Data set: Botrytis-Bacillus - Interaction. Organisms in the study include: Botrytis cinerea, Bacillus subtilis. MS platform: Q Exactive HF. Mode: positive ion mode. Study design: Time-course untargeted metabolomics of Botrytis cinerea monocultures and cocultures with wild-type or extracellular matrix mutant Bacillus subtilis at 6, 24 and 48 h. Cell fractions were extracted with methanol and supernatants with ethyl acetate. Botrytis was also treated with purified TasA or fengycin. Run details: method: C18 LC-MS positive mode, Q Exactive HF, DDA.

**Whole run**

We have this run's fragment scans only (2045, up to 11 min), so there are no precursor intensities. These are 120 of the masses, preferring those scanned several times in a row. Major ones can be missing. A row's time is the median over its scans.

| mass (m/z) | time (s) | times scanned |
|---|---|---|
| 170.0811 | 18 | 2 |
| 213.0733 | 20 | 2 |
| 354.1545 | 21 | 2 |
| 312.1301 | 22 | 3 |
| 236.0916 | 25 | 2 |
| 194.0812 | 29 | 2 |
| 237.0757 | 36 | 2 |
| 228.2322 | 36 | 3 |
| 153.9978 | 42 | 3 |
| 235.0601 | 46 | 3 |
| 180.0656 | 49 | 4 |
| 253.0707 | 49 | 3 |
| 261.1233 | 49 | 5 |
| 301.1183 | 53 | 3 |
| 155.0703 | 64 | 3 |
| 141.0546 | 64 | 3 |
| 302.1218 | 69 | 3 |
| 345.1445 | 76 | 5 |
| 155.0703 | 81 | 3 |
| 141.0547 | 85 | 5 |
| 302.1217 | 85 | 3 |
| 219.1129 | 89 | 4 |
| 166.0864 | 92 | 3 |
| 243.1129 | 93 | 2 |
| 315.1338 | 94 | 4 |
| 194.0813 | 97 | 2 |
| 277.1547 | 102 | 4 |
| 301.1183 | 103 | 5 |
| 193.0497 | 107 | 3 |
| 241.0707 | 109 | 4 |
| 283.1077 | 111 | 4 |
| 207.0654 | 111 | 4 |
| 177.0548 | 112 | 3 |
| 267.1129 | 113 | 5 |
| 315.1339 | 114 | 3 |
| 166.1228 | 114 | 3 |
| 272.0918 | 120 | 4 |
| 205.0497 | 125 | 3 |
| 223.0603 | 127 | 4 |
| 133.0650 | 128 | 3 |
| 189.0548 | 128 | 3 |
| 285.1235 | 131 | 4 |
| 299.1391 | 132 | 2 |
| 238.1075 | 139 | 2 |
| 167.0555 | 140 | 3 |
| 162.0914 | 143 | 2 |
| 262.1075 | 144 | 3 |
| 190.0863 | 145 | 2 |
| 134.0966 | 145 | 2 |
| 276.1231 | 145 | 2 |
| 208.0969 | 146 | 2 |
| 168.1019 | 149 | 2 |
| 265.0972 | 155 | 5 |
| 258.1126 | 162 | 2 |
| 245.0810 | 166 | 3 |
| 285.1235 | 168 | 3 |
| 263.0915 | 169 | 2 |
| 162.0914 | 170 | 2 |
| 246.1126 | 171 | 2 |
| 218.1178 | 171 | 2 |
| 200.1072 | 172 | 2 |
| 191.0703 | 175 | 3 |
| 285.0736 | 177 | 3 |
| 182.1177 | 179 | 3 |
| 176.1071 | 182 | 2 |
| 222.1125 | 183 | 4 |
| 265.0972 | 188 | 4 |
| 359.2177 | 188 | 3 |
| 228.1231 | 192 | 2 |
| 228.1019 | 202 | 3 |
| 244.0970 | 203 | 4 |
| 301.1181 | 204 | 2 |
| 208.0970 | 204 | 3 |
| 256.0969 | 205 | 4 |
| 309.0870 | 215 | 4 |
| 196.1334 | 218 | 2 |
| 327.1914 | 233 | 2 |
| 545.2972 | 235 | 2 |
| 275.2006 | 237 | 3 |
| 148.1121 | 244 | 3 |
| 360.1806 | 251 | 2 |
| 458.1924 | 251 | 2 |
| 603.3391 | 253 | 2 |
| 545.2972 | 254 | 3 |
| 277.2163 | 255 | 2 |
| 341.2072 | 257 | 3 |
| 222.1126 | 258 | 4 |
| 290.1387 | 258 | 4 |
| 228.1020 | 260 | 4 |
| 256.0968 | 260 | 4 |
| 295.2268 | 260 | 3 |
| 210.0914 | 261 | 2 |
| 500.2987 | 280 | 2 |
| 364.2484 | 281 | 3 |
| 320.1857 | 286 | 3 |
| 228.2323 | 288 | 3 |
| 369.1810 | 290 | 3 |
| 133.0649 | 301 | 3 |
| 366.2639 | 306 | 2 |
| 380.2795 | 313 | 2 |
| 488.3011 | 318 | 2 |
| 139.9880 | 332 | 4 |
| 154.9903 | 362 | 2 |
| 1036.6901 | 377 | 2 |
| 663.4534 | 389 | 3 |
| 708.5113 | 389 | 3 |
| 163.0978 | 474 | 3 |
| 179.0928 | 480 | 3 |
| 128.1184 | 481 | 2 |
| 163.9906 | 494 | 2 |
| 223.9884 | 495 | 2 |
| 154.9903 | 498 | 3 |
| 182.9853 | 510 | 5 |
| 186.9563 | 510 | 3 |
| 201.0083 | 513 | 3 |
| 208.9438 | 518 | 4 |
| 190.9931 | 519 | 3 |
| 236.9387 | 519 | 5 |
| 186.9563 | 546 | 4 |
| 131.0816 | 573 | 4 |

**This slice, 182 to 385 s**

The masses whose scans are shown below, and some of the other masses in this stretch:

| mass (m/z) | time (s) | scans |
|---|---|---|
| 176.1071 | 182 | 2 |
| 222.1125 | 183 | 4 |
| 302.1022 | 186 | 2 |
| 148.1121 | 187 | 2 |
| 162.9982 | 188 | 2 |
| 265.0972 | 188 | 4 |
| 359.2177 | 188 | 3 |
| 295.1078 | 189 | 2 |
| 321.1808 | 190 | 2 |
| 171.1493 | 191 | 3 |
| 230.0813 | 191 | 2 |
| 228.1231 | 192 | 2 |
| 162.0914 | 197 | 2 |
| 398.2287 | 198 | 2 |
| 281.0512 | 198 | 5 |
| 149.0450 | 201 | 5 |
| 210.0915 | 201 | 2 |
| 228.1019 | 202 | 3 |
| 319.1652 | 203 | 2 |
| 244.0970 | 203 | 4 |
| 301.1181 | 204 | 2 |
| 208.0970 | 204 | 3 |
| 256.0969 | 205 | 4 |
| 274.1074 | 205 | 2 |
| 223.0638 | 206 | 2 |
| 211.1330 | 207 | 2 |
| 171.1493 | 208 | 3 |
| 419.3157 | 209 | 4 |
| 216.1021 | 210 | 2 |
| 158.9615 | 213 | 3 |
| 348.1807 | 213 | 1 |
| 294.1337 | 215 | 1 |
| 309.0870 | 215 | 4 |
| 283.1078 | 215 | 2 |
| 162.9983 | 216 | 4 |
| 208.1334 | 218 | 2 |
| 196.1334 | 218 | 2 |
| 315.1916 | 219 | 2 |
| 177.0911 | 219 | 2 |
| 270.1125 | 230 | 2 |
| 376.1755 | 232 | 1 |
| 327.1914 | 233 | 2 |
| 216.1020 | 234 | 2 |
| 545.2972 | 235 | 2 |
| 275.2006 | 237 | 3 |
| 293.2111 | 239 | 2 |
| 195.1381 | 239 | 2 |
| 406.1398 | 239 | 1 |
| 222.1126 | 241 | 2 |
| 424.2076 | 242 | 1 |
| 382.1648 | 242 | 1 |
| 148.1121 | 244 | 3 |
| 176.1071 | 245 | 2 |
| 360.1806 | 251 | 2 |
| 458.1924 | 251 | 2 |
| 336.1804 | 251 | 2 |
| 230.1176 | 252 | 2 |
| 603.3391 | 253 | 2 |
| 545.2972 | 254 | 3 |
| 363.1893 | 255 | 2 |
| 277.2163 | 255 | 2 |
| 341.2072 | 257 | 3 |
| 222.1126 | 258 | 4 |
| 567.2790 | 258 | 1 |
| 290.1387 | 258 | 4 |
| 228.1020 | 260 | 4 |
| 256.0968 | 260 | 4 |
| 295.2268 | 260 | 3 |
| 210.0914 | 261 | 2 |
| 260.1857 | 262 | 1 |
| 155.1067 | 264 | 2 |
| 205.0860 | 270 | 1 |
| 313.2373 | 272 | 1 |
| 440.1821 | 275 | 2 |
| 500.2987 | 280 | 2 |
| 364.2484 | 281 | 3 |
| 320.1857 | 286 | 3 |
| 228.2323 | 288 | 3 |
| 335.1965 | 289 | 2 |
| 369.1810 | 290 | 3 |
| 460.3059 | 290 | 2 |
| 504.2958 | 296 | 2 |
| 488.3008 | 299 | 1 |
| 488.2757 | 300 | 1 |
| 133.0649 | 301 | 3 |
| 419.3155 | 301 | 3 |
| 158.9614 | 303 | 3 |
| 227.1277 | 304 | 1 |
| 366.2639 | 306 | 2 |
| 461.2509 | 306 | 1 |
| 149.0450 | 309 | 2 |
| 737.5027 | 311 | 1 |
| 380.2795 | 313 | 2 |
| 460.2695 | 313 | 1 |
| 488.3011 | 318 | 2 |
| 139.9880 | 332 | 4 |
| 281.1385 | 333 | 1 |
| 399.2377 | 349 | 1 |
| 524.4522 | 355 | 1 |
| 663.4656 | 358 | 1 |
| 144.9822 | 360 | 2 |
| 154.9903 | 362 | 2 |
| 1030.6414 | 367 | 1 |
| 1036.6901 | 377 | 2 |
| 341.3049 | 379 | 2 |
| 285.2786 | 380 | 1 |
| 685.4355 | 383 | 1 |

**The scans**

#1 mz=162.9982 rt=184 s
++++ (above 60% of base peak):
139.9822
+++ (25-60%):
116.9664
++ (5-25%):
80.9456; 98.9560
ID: Reads as inorganic or metal-containing ion. Estimated probability 0.80.

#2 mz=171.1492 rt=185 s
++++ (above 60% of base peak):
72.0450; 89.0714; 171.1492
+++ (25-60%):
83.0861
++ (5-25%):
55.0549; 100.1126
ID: Likely formula C9H18N2O ([M+H]+, ion C9H19N2O+). Estimated probability 0.90.
Ranked candidates for C9H18N2O [M+H]+:
  3-Cyclohexyl-1,1-dimethylurea, CN(C)C(=O)NC1CCCCC1: 28%
  not listed: 72%
Peaks:
  171.1492 = C9H19N2O+ precursor
  100.1126 = C6H14N+ (loss of C3H5NO)
  89.0714 = C3H9N2O+ (loss of C6H10)
  83.0861 = C6H11+ (loss of C3H8N2O)
  72.0450 = C3H6NO+ (loss of C6H13N)
  55.0549 = C4H7+

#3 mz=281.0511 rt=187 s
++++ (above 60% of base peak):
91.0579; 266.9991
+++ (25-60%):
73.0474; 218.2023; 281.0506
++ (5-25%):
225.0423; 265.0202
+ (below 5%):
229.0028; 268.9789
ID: Reads as siloxane background ion. Estimated probability 0.95.

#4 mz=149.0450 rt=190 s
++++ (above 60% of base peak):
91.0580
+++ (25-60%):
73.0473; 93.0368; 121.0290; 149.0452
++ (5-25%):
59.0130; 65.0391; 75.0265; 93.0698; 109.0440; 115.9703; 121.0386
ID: Fragments with one fitting formula: 59.0130 C2H3O2+.

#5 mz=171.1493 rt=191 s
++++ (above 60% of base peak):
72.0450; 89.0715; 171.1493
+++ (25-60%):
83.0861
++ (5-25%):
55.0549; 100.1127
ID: Likely formula C9H18N2O ([M+H]+, ion C9H19N2O+). Estimated probability 0.90.
Ranked candidates for C9H18N2O [M+H]+:
  3-Cyclohexyl-1,1-dimethylurea, CN(C)C(=O)NC1CCCCC1: 28%
  not listed: 72%
Peaks:
  171.1493 = C9H19N2O+ precursor
  100.1127 = C6H14N+ (loss of C3H5NO)
  89.0715 = C3H9N2O+ (loss of C6H10)
  83.0861 = C6H11+ (loss of C3H8N2O)
  72.0450 = C3H6NO+ (loss of C6H13N)
  55.0549 = C4H7+

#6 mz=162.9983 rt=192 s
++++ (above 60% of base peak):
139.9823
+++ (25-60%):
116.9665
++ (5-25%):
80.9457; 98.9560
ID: Reads as inorganic or metal-containing ion. Estimated probability 0.80.

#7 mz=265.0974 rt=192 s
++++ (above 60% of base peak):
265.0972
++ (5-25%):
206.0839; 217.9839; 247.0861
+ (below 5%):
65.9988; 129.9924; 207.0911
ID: Likely formula C16H12N2O2 ([M+H]+, ion C16H13N2O2+).

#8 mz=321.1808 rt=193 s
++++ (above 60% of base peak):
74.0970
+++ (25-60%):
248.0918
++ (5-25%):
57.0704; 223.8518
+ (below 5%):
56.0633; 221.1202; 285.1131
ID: Likely formula C17H24N2O4 ([M+H]+, ion C17H25N2O4+). Estimated probability 0.83.
Peaks:
  248.0918 = C13H14NO4+ (loss of C4H11N)
  74.0970 = C4H12N+
  57.0704 = C4H9+

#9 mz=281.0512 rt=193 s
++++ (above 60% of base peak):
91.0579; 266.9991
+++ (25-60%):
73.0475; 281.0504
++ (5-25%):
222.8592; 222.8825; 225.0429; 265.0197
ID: Reads as siloxane background ion. Estimated probability 0.95.

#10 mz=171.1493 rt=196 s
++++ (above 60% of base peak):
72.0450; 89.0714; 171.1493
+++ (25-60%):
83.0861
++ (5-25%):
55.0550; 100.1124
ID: Likely formula C9H18N2O ([M+H]+, ion C9H19N2O+). Estimated probability 0.89.
Ranked candidates for C9H18N2O [M+H]+:
  3-Cyclohexyl-1,1-dimethylurea, CN(C)C(=O)NC1CCCCC1: 28%
  not listed: 72%
Peaks:
  171.1493 = C9H19N2O+ precursor
  100.1124 = C6H14N+ (loss of C3H5NO)
  89.0714 = C3H9N2O+ (loss of C6H10)
  83.0861 = C6H11+ (loss of C3H8N2O)
  72.0450 = C3H6NO+ (loss of C6H13N)
  55.0550 = C4H7+

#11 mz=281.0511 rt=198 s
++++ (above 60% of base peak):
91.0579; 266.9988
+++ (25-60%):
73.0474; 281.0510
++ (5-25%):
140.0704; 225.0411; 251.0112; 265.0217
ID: Reads as siloxane background ion. Estimated probability 0.95.

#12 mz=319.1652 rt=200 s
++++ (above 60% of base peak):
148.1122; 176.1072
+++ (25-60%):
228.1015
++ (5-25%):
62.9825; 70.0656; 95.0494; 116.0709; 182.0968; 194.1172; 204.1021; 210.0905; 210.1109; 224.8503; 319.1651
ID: Best ion formula, uncertain: C17H23N2O4+. Estimated probability 0.51.
Peaks:
  319.1651 = C17H23N2O4+ precursor
  228.1015 = C14H14NO2+ (loss of C3H9NO2)
  204.1021 = C12H14NO2+
  194.1172 = C11H16NO2+
  182.0968 = C13H12N+
  176.1072 = C11H14NO+
  148.1122 = C10H14N+
  116.0709 = C5H10NO2+
  95.0494 = C6H7O+
  70.0656 = C4H8N+

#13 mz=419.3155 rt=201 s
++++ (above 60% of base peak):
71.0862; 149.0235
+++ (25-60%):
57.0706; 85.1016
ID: Likely formula C26H42O4 ([M+H]+, ion C26H43O4+). Estimated probability 0.98. Likely class: Benzene and substituted derivatives.
Peaks:
  149.0235 = C8H5O3+
  85.1016 = C6H13+
  71.0862 = C5H11+
  57.0706 = C4H9+

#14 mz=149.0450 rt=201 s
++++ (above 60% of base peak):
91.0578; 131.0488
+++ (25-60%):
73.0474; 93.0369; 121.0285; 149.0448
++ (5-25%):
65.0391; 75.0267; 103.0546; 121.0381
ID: Not annotated.

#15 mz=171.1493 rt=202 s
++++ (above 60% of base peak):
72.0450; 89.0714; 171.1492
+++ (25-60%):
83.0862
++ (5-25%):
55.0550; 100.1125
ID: Likely formula C9H18N2O ([M+H]+, ion C9H19N2O+). Estimated probability 0.90.
Ranked candidates for C9H18N2O [M+H]+:
  3-Cyclohexyl-1,1-dimethylurea, CN(C)C(=O)NC1CCCCC1: 28%
  not listed: 72%
Peaks:
  171.1492 = C9H19N2O+ precursor
  100.1125 = C6H14N+ (loss of C3H5NO)
  89.0714 = C3H9N2O+ (loss of C6H10)
  83.0862 = C6H11+ (loss of C3H8N2O)
  72.0450 = C3H6NO+ (loss of C6H13N)
  55.0550 = C4H7+

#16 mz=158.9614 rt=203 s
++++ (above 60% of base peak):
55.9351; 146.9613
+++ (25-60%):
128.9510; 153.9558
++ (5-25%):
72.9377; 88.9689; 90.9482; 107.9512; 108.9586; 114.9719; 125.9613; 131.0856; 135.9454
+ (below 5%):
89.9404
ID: Reads as salt cluster ion. Estimated probability 0.80.

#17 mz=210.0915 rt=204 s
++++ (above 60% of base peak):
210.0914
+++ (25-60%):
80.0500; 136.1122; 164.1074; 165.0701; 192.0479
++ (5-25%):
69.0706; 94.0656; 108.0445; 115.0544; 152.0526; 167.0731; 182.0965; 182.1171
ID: Best ion formula, uncertain: C14H12NO+. Estimated probability 0.77.
Peaks:
  210.0914 = C14H12NO+ precursor
  182.0965 = C13H12N+ (loss of CO)
  167.0731 = C12H9N+•
  165.0701 = C13H9+ (loss of CH3NO)
  115.0544 = C9H7+ (loss of C5H5NO)
  108.0445 = C6H6NO+
  94.0656 = C6H8N+
  80.0500 = C5H6N+

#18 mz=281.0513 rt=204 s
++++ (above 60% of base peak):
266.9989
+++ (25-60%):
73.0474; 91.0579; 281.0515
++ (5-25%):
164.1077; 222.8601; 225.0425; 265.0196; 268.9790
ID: Reads as siloxane background ion. Estimated probability 0.95.

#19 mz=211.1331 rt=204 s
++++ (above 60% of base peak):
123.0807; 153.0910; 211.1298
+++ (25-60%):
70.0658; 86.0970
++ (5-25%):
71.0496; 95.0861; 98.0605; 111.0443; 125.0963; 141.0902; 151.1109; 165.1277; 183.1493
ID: Losses from the precursor: CH2O2 to 165.1277. Fragments with one fitting formula: 165.1277 C11H17O+, 125.0963 C8H13O+, 123.0807 C8H11O+, 111.0443 C6H7O2+, 95.0861 C7H11+, 86.0970 C5H12N+, 71.0496 C4H7O+. Possible markers: 86.0970 (leucine or isoleucine immonium).

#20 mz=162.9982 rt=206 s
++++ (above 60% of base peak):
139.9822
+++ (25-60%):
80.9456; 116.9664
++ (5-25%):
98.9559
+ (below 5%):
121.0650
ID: Reads as inorganic or metal-containing ion. Estimated probability 0.80.

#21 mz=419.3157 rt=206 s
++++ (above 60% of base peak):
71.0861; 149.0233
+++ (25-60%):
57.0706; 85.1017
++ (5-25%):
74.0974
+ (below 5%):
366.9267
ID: Likely formula C26H42O4 ([M+H]+, ion C26H43O4+). Estimated probability 0.98. Likely class: Benzene and substituted derivatives.
Peaks:
  149.0233 = C8H5O3+
  85.1017 = C6H13+
  71.0861 = C5H11+
  57.0706 = C4H9+

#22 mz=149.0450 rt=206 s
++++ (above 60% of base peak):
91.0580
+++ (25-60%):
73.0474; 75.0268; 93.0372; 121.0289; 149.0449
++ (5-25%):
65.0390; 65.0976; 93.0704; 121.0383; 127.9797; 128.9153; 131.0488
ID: Best ion formula, uncertain: C5H9O5+. This scan alone may not settle the call. Much of the strong signal is not assigned to this ion.

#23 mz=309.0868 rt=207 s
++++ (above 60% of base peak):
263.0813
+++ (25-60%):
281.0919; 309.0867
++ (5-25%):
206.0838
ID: [M+H]+ of C17H12N2O4, probably Flazin, O=C(O)c1cc2c([nH]c3ccccc32)c(-c2ccc(CO)o2)n1. Estimated probability 0.76.
Ranked candidates for C17H12N2O4 [M+H]+:
  Flazin, O=C(O)c1cc2c([nH]c3ccccc32)c(-c2ccc(CO)o2)n1: 76%
  not listed: 24%
Peaks:
  309.0867 = C17H13N2O4+ precursor
  281.0919 = C16H13N2O3+ (loss of CO)
  263.0813 = C16H11N2O2+ (loss of CH2O2)

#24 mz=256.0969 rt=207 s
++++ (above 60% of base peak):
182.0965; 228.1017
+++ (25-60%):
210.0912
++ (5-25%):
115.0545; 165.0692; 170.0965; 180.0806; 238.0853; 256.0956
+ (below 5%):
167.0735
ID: Likely formula C15H13NO3 ([M+H]+, ion C15H14NO3+). Estimated probability 0.80.
Ranked candidates for C15H13NO3 [M+H]+:
  O=Cc1ccc2n1C(Cc1ccccc1)C(=O)OC2: 31%
  not listed: 69%
Peaks:
  256.0956 = C15H14NO3+ precursor
  228.1017 = C14H14NO2+ (loss of CO)
  210.0912 = C14H12NO+ (loss of CH2O2)
  182.0965 = C13H12N+ (loss of C2H2O3)
  180.0806 = C13H10N+ (loss of C2H4O3)
  170.0965 = C12H12N+ (loss of C3H2O3)
  115.0545 = C9H7+

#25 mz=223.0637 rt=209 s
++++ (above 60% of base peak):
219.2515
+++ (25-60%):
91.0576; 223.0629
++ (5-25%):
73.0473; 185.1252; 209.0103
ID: Reads as siloxane background ion. This scan alone may not settle the call. Estimated probability 0.93.

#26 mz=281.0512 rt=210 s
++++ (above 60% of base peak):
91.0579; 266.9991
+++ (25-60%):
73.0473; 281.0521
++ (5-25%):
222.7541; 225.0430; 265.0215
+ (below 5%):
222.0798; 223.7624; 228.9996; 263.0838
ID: Reads as siloxane background ion. Estimated probability 0.95.

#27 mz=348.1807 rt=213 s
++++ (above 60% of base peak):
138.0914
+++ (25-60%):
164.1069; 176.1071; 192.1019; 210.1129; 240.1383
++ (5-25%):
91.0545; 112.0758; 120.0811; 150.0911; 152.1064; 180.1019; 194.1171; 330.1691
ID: Likely formula C19H25NO5 ([M+H]+, ion C19H26NO5+). Estimated probability 0.89.
Peaks:
  240.1383 = C16H18NO+
  210.1129 = C11H16NO3+
  194.1171 = C11H16NO2+
  192.1019 = C11H14NO2+
  180.1019 = C10H14NO2+
  176.1071 = C11H14NO+
  164.1069 = C10H14NO+
  152.1064 = C9H14NO+
  150.0911 = C9H12NO+
  138.0914 = C8H12NO+
  120.0811 = C8H10N+
  112.0758 = C6H10NO+
  91.0545 = C7H7+

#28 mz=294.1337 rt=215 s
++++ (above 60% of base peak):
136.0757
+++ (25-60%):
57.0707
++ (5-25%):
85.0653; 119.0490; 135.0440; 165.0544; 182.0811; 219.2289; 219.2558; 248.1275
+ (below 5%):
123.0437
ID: Likely formula C15H19NO5 ([M+H]+, ion C15H20NO5+). Estimated probability 0.99. Likely class: Carboxylic acids and derivatives.
Peaks:
  182.0811 = C9H12NO3+
  165.0544 = C9H9O3+
  136.0757 = C8H10NO+
  135.0440 = C8H7O2+
  123.0437 = C7H7O2+
  119.0490 = C8H7O+
  85.0653 = C5H9O+
  57.0707 = C4H9+

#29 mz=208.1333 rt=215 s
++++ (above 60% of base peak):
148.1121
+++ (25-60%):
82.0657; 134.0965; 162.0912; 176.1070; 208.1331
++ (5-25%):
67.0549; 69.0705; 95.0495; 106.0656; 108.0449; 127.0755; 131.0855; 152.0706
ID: The ion is C12H18NO2+. Estimated probability 0.99.
Peaks:
  208.1331 = C12H18NO2+ precursor
  176.1070 = C11H14NO+ (loss of CH4O)
  162.0912 = C10H12NO+ (loss of C2H6O)
  152.0706 = C8H10NO2+ (loss of C4H8)
  148.1121 = C10H14N+ (loss of C2H4O2)
  134.0965 = C9H12N+ (loss of C3H6O2)
  131.0855 = C10H11+ (loss of C2H7NO2)
  127.0755 = C7H11O2+ (loss of C5H7N)
  108.0449 = C6H6NO+
  106.0656 = C7H8N+
  95.0495 = C6H7O+
  82.0657 = C5H8N+
  69.0705 = C5H9+
  67.0549 = C5H7+

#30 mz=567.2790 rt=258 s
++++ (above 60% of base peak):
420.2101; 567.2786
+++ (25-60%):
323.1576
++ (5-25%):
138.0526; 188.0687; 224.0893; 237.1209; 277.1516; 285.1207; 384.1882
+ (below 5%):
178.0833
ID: Likely formula C28H40N4O7 ([M+Na]+, ion C28H40N4NaO7+).

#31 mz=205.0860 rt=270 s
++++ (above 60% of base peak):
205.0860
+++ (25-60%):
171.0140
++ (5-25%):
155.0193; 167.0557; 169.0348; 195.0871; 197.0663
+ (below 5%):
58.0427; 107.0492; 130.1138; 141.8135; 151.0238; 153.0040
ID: The ion is C12H13O3+. Another ion of the same compound would help confirm this.

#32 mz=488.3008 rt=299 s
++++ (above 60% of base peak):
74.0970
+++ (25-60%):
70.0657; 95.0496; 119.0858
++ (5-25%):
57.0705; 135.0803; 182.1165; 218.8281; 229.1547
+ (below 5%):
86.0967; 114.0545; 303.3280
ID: Formula candidates: C28H42NO6+ 0.82. Under C28H42NO6+: assigned product ions: 135.0803 C9H11O+, 119.0858 C9H11+, 95.0496 C6H7O+, 57.0705 C4H9+.

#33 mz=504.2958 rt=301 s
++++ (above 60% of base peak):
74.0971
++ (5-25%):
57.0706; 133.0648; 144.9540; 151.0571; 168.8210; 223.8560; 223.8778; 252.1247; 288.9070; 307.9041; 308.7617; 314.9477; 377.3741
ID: Best ion formula, uncertain: C28H42NO7+. This scan alone may not settle the call. Estimated probability 0.69.
Peaks:
  133.0648 = C9H9O+
  74.0971 = C4H12N+
  57.0706 = C4H9+

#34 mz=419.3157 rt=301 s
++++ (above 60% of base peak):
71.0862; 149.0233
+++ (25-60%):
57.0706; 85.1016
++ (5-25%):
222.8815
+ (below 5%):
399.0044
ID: Likely formula C26H42O4 ([M+H]+, ion C26H43O4+). Estimated probability 0.98. Likely class: Benzene and substituted derivatives.
Peaks:
  149.0233 = C8H5O3+
  85.1016 = C6H13+
  71.0862 = C5H11+
  57.0706 = C4H9+

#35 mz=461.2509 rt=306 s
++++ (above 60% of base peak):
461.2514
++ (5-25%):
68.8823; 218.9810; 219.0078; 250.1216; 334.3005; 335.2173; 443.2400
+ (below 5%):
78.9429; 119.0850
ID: Best ion formula, uncertain: C24H38NaO7+. This scan alone may not settle the call.

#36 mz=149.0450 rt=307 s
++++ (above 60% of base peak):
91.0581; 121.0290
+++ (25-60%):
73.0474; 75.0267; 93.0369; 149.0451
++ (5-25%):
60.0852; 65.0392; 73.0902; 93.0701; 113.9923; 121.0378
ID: No confident match or formula.

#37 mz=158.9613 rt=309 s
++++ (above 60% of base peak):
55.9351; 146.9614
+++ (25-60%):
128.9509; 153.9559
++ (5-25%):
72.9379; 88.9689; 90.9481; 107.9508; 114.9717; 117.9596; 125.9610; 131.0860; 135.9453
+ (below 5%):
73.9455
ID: Reads as salt cluster ion. Estimated probability 0.80.

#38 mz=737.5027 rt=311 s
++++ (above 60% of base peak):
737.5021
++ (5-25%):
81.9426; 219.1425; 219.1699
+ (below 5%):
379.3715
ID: Best ion formula, uncertain: C36H74NaO13+. Another ion of the same compound would help confirm this.

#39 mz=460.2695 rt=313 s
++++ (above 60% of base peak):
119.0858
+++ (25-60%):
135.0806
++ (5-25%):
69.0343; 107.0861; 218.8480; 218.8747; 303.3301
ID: The ion is C26H38NO6+. This scan alone may not settle the call. Estimated probability 0.97.
Peaks:
  135.0806 = C9H11O+
  119.0858 = C9H11+
  107.0861 = C8H11+
  69.0343 = C4H5O+

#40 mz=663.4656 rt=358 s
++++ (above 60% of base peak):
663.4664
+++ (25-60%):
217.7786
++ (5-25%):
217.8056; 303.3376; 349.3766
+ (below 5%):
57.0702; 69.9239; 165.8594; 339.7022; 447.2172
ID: The ion is C33H68NaO11+. Another ion of the same compound would help confirm this.

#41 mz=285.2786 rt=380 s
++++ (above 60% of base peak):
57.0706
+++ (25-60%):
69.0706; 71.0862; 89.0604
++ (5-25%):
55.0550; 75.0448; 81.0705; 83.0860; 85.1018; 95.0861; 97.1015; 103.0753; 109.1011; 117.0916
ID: [M+H]+ of C18H36O2; a weak lead is stearic acid, CCCCCCCCCCCCCCCCCC(=O)O or something close to it. Estimated probability 0.52. Likely class: Fatty Acyls.
Peaks:
  117.0916 = C6H13O2+
  109.1011 = C8H13+
  103.0753 = C5H11O2+
  97.1015 = C7H13+
  95.0861 = C7H11+
  85.1018 = C6H13+
  83.0860 = C6H11+
  81.0705 = C6H9+
  75.0448 = C3H7O2+
  71.0862 = C5H11+
  69.0706 = C5H9+
  57.0706 = C4H9+
  55.0550 = C4H7+

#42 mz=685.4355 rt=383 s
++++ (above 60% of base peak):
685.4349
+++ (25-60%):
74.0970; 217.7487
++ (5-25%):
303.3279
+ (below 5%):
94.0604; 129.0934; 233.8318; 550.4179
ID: The ion is C42H63NaO4P+. Another ion of the same compound would help confirm this.

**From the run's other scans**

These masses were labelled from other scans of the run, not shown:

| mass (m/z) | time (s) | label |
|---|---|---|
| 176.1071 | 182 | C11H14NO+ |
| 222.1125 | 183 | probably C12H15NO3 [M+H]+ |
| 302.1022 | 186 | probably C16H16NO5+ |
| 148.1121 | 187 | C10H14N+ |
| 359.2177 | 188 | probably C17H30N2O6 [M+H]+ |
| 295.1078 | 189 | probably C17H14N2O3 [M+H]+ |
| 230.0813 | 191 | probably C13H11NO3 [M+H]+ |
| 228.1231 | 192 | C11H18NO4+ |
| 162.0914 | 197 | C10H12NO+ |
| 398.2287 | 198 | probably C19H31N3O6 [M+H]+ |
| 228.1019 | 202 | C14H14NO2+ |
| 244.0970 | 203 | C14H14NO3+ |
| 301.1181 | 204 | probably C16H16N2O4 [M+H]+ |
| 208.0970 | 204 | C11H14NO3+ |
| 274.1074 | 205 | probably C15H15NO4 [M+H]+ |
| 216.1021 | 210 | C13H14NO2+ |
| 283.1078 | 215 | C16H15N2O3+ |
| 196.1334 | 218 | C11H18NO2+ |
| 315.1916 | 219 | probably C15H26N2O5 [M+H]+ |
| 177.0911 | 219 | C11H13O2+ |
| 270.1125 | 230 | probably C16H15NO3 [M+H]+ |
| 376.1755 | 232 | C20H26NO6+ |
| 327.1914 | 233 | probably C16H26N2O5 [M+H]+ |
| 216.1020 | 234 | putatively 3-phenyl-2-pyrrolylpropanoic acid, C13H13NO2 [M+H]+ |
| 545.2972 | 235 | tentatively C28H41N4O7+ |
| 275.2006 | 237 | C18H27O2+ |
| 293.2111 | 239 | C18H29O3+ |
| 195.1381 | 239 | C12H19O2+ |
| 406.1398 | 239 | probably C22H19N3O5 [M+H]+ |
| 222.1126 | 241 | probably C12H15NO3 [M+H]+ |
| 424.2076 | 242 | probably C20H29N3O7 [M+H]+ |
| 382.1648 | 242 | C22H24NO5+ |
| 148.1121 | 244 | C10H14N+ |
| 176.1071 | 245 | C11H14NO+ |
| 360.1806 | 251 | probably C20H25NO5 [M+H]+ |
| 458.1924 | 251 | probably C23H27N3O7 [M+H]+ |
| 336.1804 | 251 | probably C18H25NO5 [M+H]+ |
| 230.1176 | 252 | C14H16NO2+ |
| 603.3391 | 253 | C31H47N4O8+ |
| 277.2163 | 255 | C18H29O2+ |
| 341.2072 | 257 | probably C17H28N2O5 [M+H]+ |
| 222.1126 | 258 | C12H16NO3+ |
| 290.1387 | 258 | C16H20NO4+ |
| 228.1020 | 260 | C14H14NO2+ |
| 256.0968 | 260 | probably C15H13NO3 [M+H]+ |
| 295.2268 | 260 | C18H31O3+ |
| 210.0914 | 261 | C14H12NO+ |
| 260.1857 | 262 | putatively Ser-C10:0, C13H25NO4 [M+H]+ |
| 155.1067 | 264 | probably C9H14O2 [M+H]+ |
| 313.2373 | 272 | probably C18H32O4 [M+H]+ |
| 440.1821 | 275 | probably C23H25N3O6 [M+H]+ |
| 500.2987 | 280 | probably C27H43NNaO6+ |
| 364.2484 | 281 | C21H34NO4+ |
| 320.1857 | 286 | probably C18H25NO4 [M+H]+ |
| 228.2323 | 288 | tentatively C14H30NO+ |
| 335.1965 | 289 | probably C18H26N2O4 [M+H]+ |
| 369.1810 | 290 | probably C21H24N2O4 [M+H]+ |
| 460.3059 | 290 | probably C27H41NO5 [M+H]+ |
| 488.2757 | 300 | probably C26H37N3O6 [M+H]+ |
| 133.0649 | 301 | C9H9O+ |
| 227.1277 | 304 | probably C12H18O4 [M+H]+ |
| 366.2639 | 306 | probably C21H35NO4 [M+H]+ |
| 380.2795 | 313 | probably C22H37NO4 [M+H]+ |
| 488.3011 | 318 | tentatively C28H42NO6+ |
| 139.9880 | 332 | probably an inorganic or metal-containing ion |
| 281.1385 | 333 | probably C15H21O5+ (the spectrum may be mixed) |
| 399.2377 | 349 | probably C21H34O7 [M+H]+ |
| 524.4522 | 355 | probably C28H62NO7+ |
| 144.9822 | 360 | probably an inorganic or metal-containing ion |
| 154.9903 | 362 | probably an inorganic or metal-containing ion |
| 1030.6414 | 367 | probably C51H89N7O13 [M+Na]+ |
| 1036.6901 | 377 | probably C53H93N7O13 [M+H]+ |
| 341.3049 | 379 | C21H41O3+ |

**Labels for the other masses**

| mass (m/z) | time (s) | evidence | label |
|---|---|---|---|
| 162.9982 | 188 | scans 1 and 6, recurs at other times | probably an inorganic or metal-containing ion (perhaps background, or a peak's tail) |
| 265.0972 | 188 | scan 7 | probably C16H12N2O2 [M+H]+ |
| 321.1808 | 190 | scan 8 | probably C17H24N2O4 [M+H]+ |
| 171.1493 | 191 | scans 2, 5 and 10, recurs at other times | probably C9H18N2O [M+H]+ (perhaps background, or a peak's tail) |
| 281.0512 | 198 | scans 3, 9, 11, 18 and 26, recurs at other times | probably a siloxane background ion (perhaps background, or a peak's tail) |
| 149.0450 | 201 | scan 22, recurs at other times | tentatively C5H9O5+ (the spectrum may be mixed) (perhaps background, or a peak's tail) |
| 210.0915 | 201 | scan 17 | tentatively C14H12NO+ |
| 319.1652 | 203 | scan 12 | tentatively C17H23N2O4+ |
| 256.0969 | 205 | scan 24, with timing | probably [M+H-H2O]+ of the molecule that gives 274.1074 (C15H15NO4) |
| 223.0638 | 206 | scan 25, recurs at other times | probably a siloxane background ion (perhaps background, or a peak's tail) |
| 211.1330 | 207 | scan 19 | unknown |
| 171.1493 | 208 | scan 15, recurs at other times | probably C9H18N2O [M+H]+ (perhaps background, or a peak's tail) |
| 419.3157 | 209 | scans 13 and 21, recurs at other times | probably C26H42O4 [M+H]+ (perhaps background, or a peak's tail) |
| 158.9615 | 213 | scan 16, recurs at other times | probably a salt cluster ion (perhaps background, or a peak's tail) |
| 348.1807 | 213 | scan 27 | probably C19H25NO5 [M+H]+ |
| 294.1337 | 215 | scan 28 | probably C15H19NO5 [M+H]+ |
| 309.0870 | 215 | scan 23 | likely Flazin, C17H12N2O4 [M+H]+ |
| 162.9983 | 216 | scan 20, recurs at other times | probably an inorganic or metal-containing ion (perhaps background, or a peak's tail) |
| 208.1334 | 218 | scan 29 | C12H18NO2+ |
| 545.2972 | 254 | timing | probably [M+H]+ of the molecule that gives 567.2790 (C28H40N4O7) |
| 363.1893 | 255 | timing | probably [M+Na]+ of the molecule that gives 341.2072 (C17H28N2O5) |
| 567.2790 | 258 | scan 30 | probably C28H40N4O7 [M+Na]+ |
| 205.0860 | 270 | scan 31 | probably C12H13O3+ |
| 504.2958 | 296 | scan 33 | tentatively C28H42NO7+ |
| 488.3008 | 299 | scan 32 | unknown |
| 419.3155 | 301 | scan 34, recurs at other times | probably C26H42O4 [M+H]+ (perhaps background, or a peak's tail) |
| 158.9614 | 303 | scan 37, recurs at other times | probably a salt cluster ion (perhaps background, or a peak's tail) |
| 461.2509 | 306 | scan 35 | tentatively C24H38NaO7+ |
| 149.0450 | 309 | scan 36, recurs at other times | unknown (perhaps background, or a peak's tail) |
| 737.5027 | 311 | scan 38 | tentatively C36H74NaO13+ |
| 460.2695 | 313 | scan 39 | probably C26H38NO6+ |
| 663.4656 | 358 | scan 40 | probably C33H68NaO11+ |
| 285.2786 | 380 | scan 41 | tentatively stearic acid or an isomer, C18H36O2 [M+H]+ |
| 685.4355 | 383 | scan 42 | probably C42H63NaO4P+ |

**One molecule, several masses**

- At 205 s, 2 masses probably come from one molecule, C15H15NO4: 274.1074 [M+H]+ and 256.0969 [M+H-H2O]+.
- At 257 s, 2 masses probably come from one molecule, C17H28N2O5: 341.2072 [M+H]+ and 363.1893 [M+Na]+.
- At 258 s, 2 masses probably come from one molecule, C28H40N4O7: 567.2790 [M+Na]+ and 545.2972 [M+H]+.